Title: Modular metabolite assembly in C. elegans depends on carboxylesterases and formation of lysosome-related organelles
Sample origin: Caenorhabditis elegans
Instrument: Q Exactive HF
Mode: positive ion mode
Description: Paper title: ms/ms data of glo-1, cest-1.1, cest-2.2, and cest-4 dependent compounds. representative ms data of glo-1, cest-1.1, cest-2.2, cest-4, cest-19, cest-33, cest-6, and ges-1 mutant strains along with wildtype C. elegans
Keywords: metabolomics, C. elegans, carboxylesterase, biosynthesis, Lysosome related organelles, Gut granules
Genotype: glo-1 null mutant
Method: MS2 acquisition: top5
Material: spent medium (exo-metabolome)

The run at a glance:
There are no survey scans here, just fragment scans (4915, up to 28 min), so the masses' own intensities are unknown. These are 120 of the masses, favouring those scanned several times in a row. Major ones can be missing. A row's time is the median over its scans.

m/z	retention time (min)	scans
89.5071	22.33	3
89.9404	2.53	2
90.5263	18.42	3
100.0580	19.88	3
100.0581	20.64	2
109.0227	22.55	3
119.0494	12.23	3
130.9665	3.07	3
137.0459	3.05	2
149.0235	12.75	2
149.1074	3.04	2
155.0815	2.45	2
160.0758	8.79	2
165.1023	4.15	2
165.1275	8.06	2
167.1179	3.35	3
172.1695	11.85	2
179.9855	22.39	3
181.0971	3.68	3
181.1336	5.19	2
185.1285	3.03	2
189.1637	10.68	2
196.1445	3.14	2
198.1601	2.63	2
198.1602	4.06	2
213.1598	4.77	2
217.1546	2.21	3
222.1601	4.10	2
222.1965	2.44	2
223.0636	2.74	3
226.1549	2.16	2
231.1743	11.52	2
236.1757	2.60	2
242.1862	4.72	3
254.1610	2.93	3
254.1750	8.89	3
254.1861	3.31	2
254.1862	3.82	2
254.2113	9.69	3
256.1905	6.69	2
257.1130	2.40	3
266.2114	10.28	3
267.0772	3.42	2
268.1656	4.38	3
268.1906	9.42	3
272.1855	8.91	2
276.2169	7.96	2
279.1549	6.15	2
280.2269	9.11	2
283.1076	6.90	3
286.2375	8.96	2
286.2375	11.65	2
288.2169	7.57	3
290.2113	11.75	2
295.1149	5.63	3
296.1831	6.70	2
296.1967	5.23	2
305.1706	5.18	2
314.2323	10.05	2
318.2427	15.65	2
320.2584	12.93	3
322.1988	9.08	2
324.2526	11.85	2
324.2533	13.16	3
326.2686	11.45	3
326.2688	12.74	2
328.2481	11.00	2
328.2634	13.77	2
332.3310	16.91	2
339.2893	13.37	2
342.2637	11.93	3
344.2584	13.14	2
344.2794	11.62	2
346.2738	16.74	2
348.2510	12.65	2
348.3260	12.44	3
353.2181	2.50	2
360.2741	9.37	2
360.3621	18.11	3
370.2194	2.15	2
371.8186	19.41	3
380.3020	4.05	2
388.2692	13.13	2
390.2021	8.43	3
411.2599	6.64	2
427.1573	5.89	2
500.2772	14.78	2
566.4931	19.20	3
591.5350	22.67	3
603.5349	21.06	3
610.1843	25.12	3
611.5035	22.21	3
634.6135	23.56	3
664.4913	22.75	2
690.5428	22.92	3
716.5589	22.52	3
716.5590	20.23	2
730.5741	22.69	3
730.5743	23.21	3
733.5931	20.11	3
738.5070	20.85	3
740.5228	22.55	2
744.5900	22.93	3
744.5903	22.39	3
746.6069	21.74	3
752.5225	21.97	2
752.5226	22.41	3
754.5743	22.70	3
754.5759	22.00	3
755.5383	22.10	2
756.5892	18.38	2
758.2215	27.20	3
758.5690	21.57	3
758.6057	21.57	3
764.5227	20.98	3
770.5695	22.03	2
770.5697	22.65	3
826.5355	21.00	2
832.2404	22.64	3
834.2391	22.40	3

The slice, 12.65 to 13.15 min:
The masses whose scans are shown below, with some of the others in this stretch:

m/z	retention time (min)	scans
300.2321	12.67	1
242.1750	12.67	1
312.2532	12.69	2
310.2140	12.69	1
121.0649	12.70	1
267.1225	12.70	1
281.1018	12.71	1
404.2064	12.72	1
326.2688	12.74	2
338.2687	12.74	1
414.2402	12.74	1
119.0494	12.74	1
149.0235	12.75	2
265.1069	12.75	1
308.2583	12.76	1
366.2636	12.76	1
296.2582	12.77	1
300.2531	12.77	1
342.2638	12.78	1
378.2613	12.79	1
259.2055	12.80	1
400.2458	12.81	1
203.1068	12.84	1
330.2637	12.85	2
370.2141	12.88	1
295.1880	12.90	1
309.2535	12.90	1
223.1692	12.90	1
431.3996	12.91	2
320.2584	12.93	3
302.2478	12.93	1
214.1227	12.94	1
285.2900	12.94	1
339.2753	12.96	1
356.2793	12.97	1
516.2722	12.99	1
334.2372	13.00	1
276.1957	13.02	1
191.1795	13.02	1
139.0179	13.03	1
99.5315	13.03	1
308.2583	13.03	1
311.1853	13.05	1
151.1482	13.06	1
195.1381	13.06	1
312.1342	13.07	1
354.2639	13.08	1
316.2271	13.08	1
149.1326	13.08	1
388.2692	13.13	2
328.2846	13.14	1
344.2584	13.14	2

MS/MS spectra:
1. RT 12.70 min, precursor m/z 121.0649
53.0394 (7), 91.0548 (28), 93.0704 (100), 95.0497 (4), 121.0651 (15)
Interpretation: Composition C8H9O+; not identified further. Class: Benzene and substituted derivatives.
Peak formulas, by exact mass: 121.0651 C8H9O+ precursor; 95.0497 C6H7O+ (C2H2 lost); 93.0704 C7H9+ (CO lost); 91.0548 C7H7+ (CH2O lost); 53.0394 C4H5+ (C4H4O lost)

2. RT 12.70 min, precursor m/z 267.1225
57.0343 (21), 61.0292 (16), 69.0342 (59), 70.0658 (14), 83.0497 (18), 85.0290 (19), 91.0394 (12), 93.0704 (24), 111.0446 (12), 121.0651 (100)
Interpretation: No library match. No confident formula. Mass differences fit C6H10O4 to 121.0651. Fragments with one fitting formula: 121.0651 C8H9O+, 111.0446 C6H7O2+, 93.0704 C7H9+, 91.0394 C3H7O3+, 85.0290 C4H5O2+, 83.0497 C5H7O+, 70.0658 C4H8N+, 69.0342 C4H5O+, 61.0292 C2H5O2+.

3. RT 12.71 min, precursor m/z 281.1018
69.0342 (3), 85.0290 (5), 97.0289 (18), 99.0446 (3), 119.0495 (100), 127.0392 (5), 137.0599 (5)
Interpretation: Composition C14H17O6+; not identified further.
Peak formulas, by exact mass: 137.0599 C8H9O2+; 127.0392 C6H7O3+; 119.0495 C8H7O+; 97.0289 C5H5O2+; 85.0290 C4H5O2+

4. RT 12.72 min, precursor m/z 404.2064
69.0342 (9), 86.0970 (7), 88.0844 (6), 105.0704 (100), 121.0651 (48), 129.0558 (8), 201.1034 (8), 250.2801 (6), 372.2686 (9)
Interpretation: Likely formula C22H26O6 ([M+NH4]+, ion C22H30NO6+).
Peak formulas, by exact mass: 129.0558 C6H9O3+; 121.0651 C8H9O+; 105.0704 C8H9+; 69.0342 C4H5O+
Ranked candidates for C22H26O6 [M+NH4]+: Cc1ccc(C2OC3COC(c4ccc(C)cc4)OC3C(C(O)CO)O2)cc1: 0.28; Cc1ccc(C2OCC(C(O)C(O)C3COC(c4ccc(C)cc4)O3)O2)cc1: 0.09; Cc1ccccc1C1OC2COC(c3ccccc3C)OC2C(C(O)CO)O1: 0.04; Cc1ccc(C2OCC(C3OC(c4ccc(C)cc4)OC3C(O)CO)O2)cc1: 0.03; not listed: 0.56

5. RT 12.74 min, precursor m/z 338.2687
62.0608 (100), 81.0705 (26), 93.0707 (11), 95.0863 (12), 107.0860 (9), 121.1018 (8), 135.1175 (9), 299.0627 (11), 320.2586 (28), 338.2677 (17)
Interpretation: A weak lead: NAE 18:3;O, C20H35NO3, [M+H]+.
Peak formulas, by exact mass: 338.2677 C20H36NO3+ precursor; 135.1175 C10H15+; 121.1018 C9H13+; 107.0860 C8H11+; 95.0863 C7H11+; 93.0707 C7H9+; 81.0705 C6H9+; 62.0608 C2H8NO+

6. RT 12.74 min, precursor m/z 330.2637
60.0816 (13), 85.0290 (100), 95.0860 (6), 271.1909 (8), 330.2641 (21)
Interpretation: Fragments are those of a acylcarnitine. Mass fits CAR 11:0, C18H35NO4, as [M+H]+. The spectrum gives chain length, not branching or attachment site.
Peak formulas, by exact mass: 330.2641 C18H36NO4+ precursor; 271.1909 C15H27O4+ (C3H9N lost); 95.0860 C7H11+; 85.0290 C4H5O2+; 60.0816 C3H10N+

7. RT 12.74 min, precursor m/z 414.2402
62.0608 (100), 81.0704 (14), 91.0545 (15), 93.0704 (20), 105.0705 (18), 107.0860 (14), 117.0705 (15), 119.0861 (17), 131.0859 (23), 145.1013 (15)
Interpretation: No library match. No confident formula. Fragments with one fitting formula: 131.0859 C10H11+, 119.0861 C9H11+, 117.0705 C9H9+, 107.0860 C8H11+, 105.0705 C8H9+, 93.0704 C7H9+, 91.0545 C7H7+, 81.0704 C6H9+, 62.0608 C2H8NO+.

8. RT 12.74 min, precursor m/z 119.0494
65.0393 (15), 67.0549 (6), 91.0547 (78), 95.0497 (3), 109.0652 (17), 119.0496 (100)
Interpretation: Composition C8H7O+; not identified further.
Peak formulas, by exact mass: 119.0496 C8H7O+ precursor; 91.0547 C7H7+ (CO lost); 65.0393 C5H5+ (C3H2O lost)

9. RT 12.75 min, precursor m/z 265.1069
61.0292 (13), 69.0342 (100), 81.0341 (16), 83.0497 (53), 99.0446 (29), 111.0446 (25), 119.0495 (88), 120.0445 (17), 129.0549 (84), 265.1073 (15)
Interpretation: Composition C14H17O5+; not identified further.
Peak formulas, by exact mass: 265.1073 C14H17O5+ precursor; 129.0549 C6H9O3+; 119.0495 C8H7O+; 111.0446 C6H7O2+; 99.0446 C5H7O2+; 83.0497 C5H7O+; 81.0341 C5H5O+; 69.0342 C4H5O+; 61.0292 C2H5O2+

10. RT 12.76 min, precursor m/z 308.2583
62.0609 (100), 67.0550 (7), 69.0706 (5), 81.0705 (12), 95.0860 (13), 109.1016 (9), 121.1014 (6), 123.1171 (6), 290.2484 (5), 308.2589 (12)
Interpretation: Lipid: NAE 17:3 (C19H33NO2, [M+H]+).
Peak formulas, by exact mass: 308.2589 C19H34NO2+ precursor; 290.2484 C19H32NO+ (H2O lost); 123.1171 C9H15+; 121.1014 C9H13+; 109.1016 C8H13+; 95.0860 C7H11+; 81.0705 C6H9+; 69.0706 C5H9+; 67.0550 C5H7+; 62.0609 C2H8NO+

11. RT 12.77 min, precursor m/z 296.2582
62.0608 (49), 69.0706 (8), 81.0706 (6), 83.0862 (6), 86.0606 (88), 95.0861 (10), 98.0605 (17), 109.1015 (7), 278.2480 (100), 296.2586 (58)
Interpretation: Level 3: NAE 16:2 | C18H33NO2 | [M+H]+. The chain is known only by its carbons and double bonds.
Peak formulas, by exact mass: 296.2586 C18H34NO2+ precursor; 109.1015 C8H13+; 98.0605 C5H8NO+; 95.0861 C7H11+; 86.0606 C4H8NO+; 83.0862 C6H11+; 81.0706 C6H9+; 69.0706 C5H9+; 62.0608 C2H8NO+

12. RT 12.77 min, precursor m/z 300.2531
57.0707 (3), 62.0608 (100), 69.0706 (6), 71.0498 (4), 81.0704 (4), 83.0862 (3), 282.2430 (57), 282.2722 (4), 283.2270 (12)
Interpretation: A weak lead: NAE 15:1;O, C17H33NO3, [M+H]+.
Peak formulas, by exact mass: 81.0704 C6H9+; 71.0498 C4H7O+; 69.0706 C5H9+; 62.0608 C2H8NO+

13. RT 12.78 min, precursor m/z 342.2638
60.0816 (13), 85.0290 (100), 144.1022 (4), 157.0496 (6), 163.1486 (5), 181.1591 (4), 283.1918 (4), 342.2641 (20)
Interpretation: acylcarnitine; CAR 12:1; C19H35NO4; [M+H]+.
Peak formulas, by exact mass: 342.2641 C19H36NO4+ precursor; 283.1918 C16H27O4+ (C3H9N lost); 181.1591 C12H21O+; 163.1486 C12H19+; 157.0496 C7H9O4+; 85.0290 C4H5O2+; 60.0816 C3H10N+

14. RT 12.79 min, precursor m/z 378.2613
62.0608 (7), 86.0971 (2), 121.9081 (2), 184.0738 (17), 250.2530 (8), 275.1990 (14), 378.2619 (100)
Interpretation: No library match. No confident formula. Fragments with one fitting formula: 86.0971 C5H12N+, 62.0608 C2H8NO+.

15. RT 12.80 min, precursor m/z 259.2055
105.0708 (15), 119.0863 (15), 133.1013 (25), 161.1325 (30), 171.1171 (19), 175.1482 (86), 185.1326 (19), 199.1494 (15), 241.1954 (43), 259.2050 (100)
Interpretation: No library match. No confident formula. Mass differences fit H2O to 241.1954. Fragments with one fitting formula: 171.1171 C13H15+, 133.1013 C10H13+, 119.0863 C9H11+, 105.0708 C8H9+.

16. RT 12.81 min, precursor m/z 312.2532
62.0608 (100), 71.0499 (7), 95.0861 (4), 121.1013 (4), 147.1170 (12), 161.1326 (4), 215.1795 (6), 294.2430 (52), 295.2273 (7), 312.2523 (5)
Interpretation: A weak lead: NAE 16:2;O, C18H33NO3, [M+H]+.
Peak formulas, by exact mass: 312.2523 C18H34NO3+ precursor; 295.2273 C18H31O3+ (NH3 lost); 215.1795 C16H23+; 161.1326 C12H17+; 147.1170 C11H15+; 71.0499 C4H7O+; 62.0608 C2H8NO+

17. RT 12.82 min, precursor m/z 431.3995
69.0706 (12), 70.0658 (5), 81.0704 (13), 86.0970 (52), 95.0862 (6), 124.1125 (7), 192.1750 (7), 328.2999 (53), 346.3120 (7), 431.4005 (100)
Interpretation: Composition C28H51N2O+; not identified further.
Peak formulas, by exact mass: 431.4005 C28H51N2O+ precursor; 346.3120 C23H40NO+ (C5H11N lost); 192.1750 C13H22N+; 124.1125 C8H14N+; 95.0862 C7H11+; 86.0970 C5H12N+; 81.0704 C6H9+; 70.0658 C4H8N+; 69.0706 C5H9+

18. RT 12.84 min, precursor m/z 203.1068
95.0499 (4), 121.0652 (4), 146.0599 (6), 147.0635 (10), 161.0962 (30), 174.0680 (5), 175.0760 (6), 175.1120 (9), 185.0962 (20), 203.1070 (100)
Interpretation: Composition C13H15O2+; not identified further.
Peak formulas, by exact mass: 203.1070 C13H15O2+ precursor; 185.0962 C13H13O+ (H2O lost); 175.1120 C12H15O+ (CO lost); 175.0760 C11H11O2+ (C2H4 lost); 174.0680 C11H10O2+•; 161.0962 C11H13O+ (C2H2O lost); 121.0652 C8H9O+ (C5H6O lost); 95.0499 C6H7O+

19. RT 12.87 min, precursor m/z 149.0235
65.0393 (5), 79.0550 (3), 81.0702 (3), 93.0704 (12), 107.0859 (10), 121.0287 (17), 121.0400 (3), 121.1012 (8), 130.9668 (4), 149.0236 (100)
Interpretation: Composition C8H5O3+; not identified further.

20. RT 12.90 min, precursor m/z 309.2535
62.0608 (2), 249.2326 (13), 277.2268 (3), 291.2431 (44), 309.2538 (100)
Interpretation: Tentative composition C18H33N2O2+.

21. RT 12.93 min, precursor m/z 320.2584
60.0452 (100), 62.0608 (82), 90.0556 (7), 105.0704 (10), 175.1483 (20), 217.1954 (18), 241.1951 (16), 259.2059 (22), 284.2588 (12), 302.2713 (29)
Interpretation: [M+H]+ of NAE 18:4, C20H33NO2 (rule-based lipid annotation).
Peak formulas, by exact mass: 259.2059 C18H27O+ (C2H7NO lost); 217.1954 C16H25+; 175.1483 C13H19+; 105.0704 C8H9+; 90.0556 C3H8NO2+; 62.0608 C2H8NO+; 60.0452 C2H6NO+

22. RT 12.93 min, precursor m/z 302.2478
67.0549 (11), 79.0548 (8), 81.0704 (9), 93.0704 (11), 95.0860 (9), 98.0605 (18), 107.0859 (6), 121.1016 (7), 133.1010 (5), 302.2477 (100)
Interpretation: Composition C20H32NO+; not identified further.
Peak formulas, by exact mass: 302.2477 C20H32NO+ precursor; 133.1010 C10H13+; 121.1016 C9H13+; 107.0859 C8H11+; 98.0605 C5H8NO+; 95.0860 C7H11+; 93.0704 C7H9+; 81.0704 C6H9+; 79.0548 C6H7+; 67.0549 C5H7+

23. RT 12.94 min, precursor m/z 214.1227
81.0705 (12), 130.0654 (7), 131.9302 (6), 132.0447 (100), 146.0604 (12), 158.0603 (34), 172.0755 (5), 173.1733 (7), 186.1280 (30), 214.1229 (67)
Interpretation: Composition C14H16NO+; not identified further.
Peak formulas, by exact mass: 214.1229 C14H16NO+ precursor; 186.1280 C13H16N+ (CO lost); 172.0755 C11H10NO+ (C3H6 lost); 158.0603 C10H8NO+ (C4H8 lost); 146.0604 C9H8NO+ (C5H8 lost); 132.0447 C8H6NO+ (C6H10 lost); 130.0654 C9H8N+ (C5H8O lost); 81.0705 C6H9+
Ranked candidates for C14H17NO2 [M+H-H2O]+: 3-cyclohexyl-3-hydroxy-1H-indol-2-one, O=C1Nc2ccccc2C1(O)C1CCCCC1: 0.07; CC(C)=CCCC1(O)C(=O)Nc2ccccc21 (in silico): 0.03; not listed: 0.90

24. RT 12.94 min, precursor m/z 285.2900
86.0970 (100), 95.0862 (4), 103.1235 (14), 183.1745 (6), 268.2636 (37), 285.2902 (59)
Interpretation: Likely formula C17H36N2O ([M+H]+, ion C17H37N2O+). Class: Fatty Acyls.
Peak formulas, by exact mass: 285.2902 C17H37N2O+ precursor; 183.1745 C12H23O+; 103.1235 C5H15N2+; 86.0970 C5H12N+
Ranked candidates for C17H36N2O [M+H]+: N-(5-aminopentyl)dodecanamide, CCCCCCCCCCCC(=O)NCCCCCN (in silico): 0.09; 7-amino-N-decylheptanamide, CCCCCCCCCCNC(=O)CCCCCCN: 0.05; N-(6-aminohexyl)undecanamide, CCCCCCCCCCC(=O)NCCCCCCN: 0.03; not listed: 0.83

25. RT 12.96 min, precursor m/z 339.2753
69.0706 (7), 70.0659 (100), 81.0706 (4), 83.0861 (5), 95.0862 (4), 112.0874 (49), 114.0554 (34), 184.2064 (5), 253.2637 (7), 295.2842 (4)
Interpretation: Tentative composition C18H35N4O2+.
Peak formulas, by exact mass: 184.2064 C12H26N+; 114.0554 C5H8NO2+; 112.0874 C5H10N3+; 95.0862 C7H11+; 83.0861 C6H11+; 81.0706 C6H9+; 70.0659 C4H8N+; 69.0706 C5H9+

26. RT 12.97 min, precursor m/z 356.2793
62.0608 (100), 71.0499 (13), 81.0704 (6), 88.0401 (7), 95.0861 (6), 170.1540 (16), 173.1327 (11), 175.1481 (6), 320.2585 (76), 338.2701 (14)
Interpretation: A weak lead: NAE 18:2;O2, C20H37NO4, [M+H]+.
Peak formulas, by exact mass: 338.2701 C20H36NO3+ (H2O lost); 175.1481 C13H19+; 173.1327 C13H17+; 170.1540 C10H20NO+; 95.0861 C7H11+; 88.0401 C3H6NO2+; 81.0704 C6H9+; 71.0499 C4H7O+; 62.0608 C2H8NO+

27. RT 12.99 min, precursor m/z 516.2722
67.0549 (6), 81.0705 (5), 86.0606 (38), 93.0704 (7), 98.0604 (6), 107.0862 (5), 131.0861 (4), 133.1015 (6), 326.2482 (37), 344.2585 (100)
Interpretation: Tentative composition C25H43NO8P+.

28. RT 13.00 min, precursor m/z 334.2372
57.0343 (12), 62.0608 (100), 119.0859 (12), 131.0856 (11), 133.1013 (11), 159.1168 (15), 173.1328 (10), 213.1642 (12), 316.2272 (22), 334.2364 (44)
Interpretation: Composition C20H32NO3+; not identified further.
Peak formulas, by exact mass: 334.2364 C20H32NO3+ precursor; 213.1642 C16H21+; 173.1328 C13H17+; 159.1168 C12H15+; 133.1013 C10H13+; 131.0856 C10H11+; 119.0859 C9H11+; 62.0608 C2H8NO+; 57.0343 C3H5O+

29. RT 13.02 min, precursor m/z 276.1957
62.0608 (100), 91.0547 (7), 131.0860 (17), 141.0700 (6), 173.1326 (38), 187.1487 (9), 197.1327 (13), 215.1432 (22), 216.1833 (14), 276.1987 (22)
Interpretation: Composition C17H26NO2+; not identified further.
Peak formulas, by exact mass: 276.1987 C17H26NO2+ precursor; 215.1432 C15H19O+ (C2H7NO lost); 197.1327 C15H17+; 187.1487 C14H19+ (C3H7NO2 lost); 173.1326 C13H17+; 141.0700 C11H9+; 131.0860 C10H11+; 91.0547 C7H7+; 62.0608 C2H8NO+

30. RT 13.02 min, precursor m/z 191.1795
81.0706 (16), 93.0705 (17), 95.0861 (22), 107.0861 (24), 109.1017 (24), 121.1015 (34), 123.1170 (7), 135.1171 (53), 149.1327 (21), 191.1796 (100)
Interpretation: Composition C14H23+; not identified further.
Peak formulas, by exact mass: 191.1796 C14H23+ precursor; 149.1327 C11H17+ (C3H6 lost); 135.1171 C10H15+ (C4H8 lost); 123.1170 C9H15+ (C5H8 lost); 121.1015 C9H13+ (C5H10 lost); 109.1017 C8H13+ (C6H10 lost); 107.0861 C8H11+ (C6H12 lost); 95.0861 C7H11+ (C7H12 lost); 93.0705 C7H9+ (C7H14 lost); 81.0706 C6H9+

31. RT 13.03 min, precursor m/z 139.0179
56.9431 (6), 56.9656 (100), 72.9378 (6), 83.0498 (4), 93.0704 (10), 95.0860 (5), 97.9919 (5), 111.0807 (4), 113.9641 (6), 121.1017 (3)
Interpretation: Likely calcium adduct ion: CaC4H7N2O+.

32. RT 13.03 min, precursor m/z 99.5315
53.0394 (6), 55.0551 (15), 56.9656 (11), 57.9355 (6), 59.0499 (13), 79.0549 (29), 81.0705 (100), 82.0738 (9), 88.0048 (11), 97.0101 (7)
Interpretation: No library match. No confident formula.

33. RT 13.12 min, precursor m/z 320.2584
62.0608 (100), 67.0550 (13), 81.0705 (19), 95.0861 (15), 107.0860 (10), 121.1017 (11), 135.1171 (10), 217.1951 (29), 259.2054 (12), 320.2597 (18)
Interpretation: Lipid: NAE 18:4 (C20H33NO2, [M+H]+).
Peak formulas, by exact mass: 320.2597 C20H34NO2+ precursor; 217.1951 C16H25+; 135.1171 C10H15+; 121.1017 C9H13+; 107.0860 C8H11+; 95.0861 C7H11+; 81.0705 C6H9+; 67.0550 C5H7+; 62.0608 C2H8NO+

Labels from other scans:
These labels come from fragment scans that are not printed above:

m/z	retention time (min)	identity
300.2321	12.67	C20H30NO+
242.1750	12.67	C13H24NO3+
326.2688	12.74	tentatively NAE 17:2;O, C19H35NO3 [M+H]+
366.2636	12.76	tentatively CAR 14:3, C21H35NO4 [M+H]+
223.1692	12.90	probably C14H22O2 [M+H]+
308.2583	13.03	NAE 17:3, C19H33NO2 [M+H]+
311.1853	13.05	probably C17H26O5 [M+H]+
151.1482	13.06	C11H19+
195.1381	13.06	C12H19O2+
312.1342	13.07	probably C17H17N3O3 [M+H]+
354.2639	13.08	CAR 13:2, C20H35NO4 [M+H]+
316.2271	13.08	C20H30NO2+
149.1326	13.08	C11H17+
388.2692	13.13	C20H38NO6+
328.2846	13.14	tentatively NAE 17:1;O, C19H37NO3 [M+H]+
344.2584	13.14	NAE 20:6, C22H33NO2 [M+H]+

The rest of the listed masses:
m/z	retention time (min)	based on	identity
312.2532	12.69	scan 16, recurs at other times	tentatively NAE 16:2;O, C18H33NO3 [M+H]+ (perhaps background, or a peak's tail)
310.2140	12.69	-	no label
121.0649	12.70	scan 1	C8H9O+
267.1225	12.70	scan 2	no label
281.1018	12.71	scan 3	C14H17O6+
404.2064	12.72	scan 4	probably C22H26O6 [M+NH4]+
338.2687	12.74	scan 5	tentatively NAE 18:3;O, C20H35NO3 [M+H]+
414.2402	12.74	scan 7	no label
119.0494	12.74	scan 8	C8H7O+
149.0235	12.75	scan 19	probably C8H5O3+
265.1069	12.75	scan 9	C14H17O5+
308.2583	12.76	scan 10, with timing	NAE 17:3, C19H33NO2 [M+H]+, though it may just be [M+H-H2O]+ of the molecule that gives 326.2688 (tentatively NAE 17:2;O)
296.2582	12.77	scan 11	NAE 16:2, C18H33NO2 [M+H]+
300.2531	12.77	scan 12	tentatively NAE 15:1;O, C17H33NO3 [M+H]+
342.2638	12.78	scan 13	CAR 12:1, C19H35NO4 [M+H]+
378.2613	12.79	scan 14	no label
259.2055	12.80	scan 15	no label
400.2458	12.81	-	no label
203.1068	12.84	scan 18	C13H15O2+
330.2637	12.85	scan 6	CAR 11:0, C18H35NO4 [M+H]+
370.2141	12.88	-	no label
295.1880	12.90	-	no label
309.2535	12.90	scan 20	tentatively C18H33N2O2+
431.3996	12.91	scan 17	C28H51N2O+
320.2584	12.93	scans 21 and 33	NAE 18:4, C20H33NO2 [M+H]+
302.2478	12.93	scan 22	C20H32NO+
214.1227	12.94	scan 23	C14H16NO+
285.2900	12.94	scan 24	probably C17H36N2O [M+H]+
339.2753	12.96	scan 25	tentatively C18H35N4O2+
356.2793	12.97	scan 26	tentatively NAE 18:2;O2, C20H37NO4 [M+H]+
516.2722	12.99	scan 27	tentatively C25H43NO8P+
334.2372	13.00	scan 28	C20H32NO3+
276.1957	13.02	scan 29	C17H26NO2+
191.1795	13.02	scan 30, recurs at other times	C14H23+ (perhaps background, or a peak's tail)
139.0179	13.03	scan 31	probably a calcium adduct ion
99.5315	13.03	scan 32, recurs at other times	no label (perhaps background, or a peak's tail)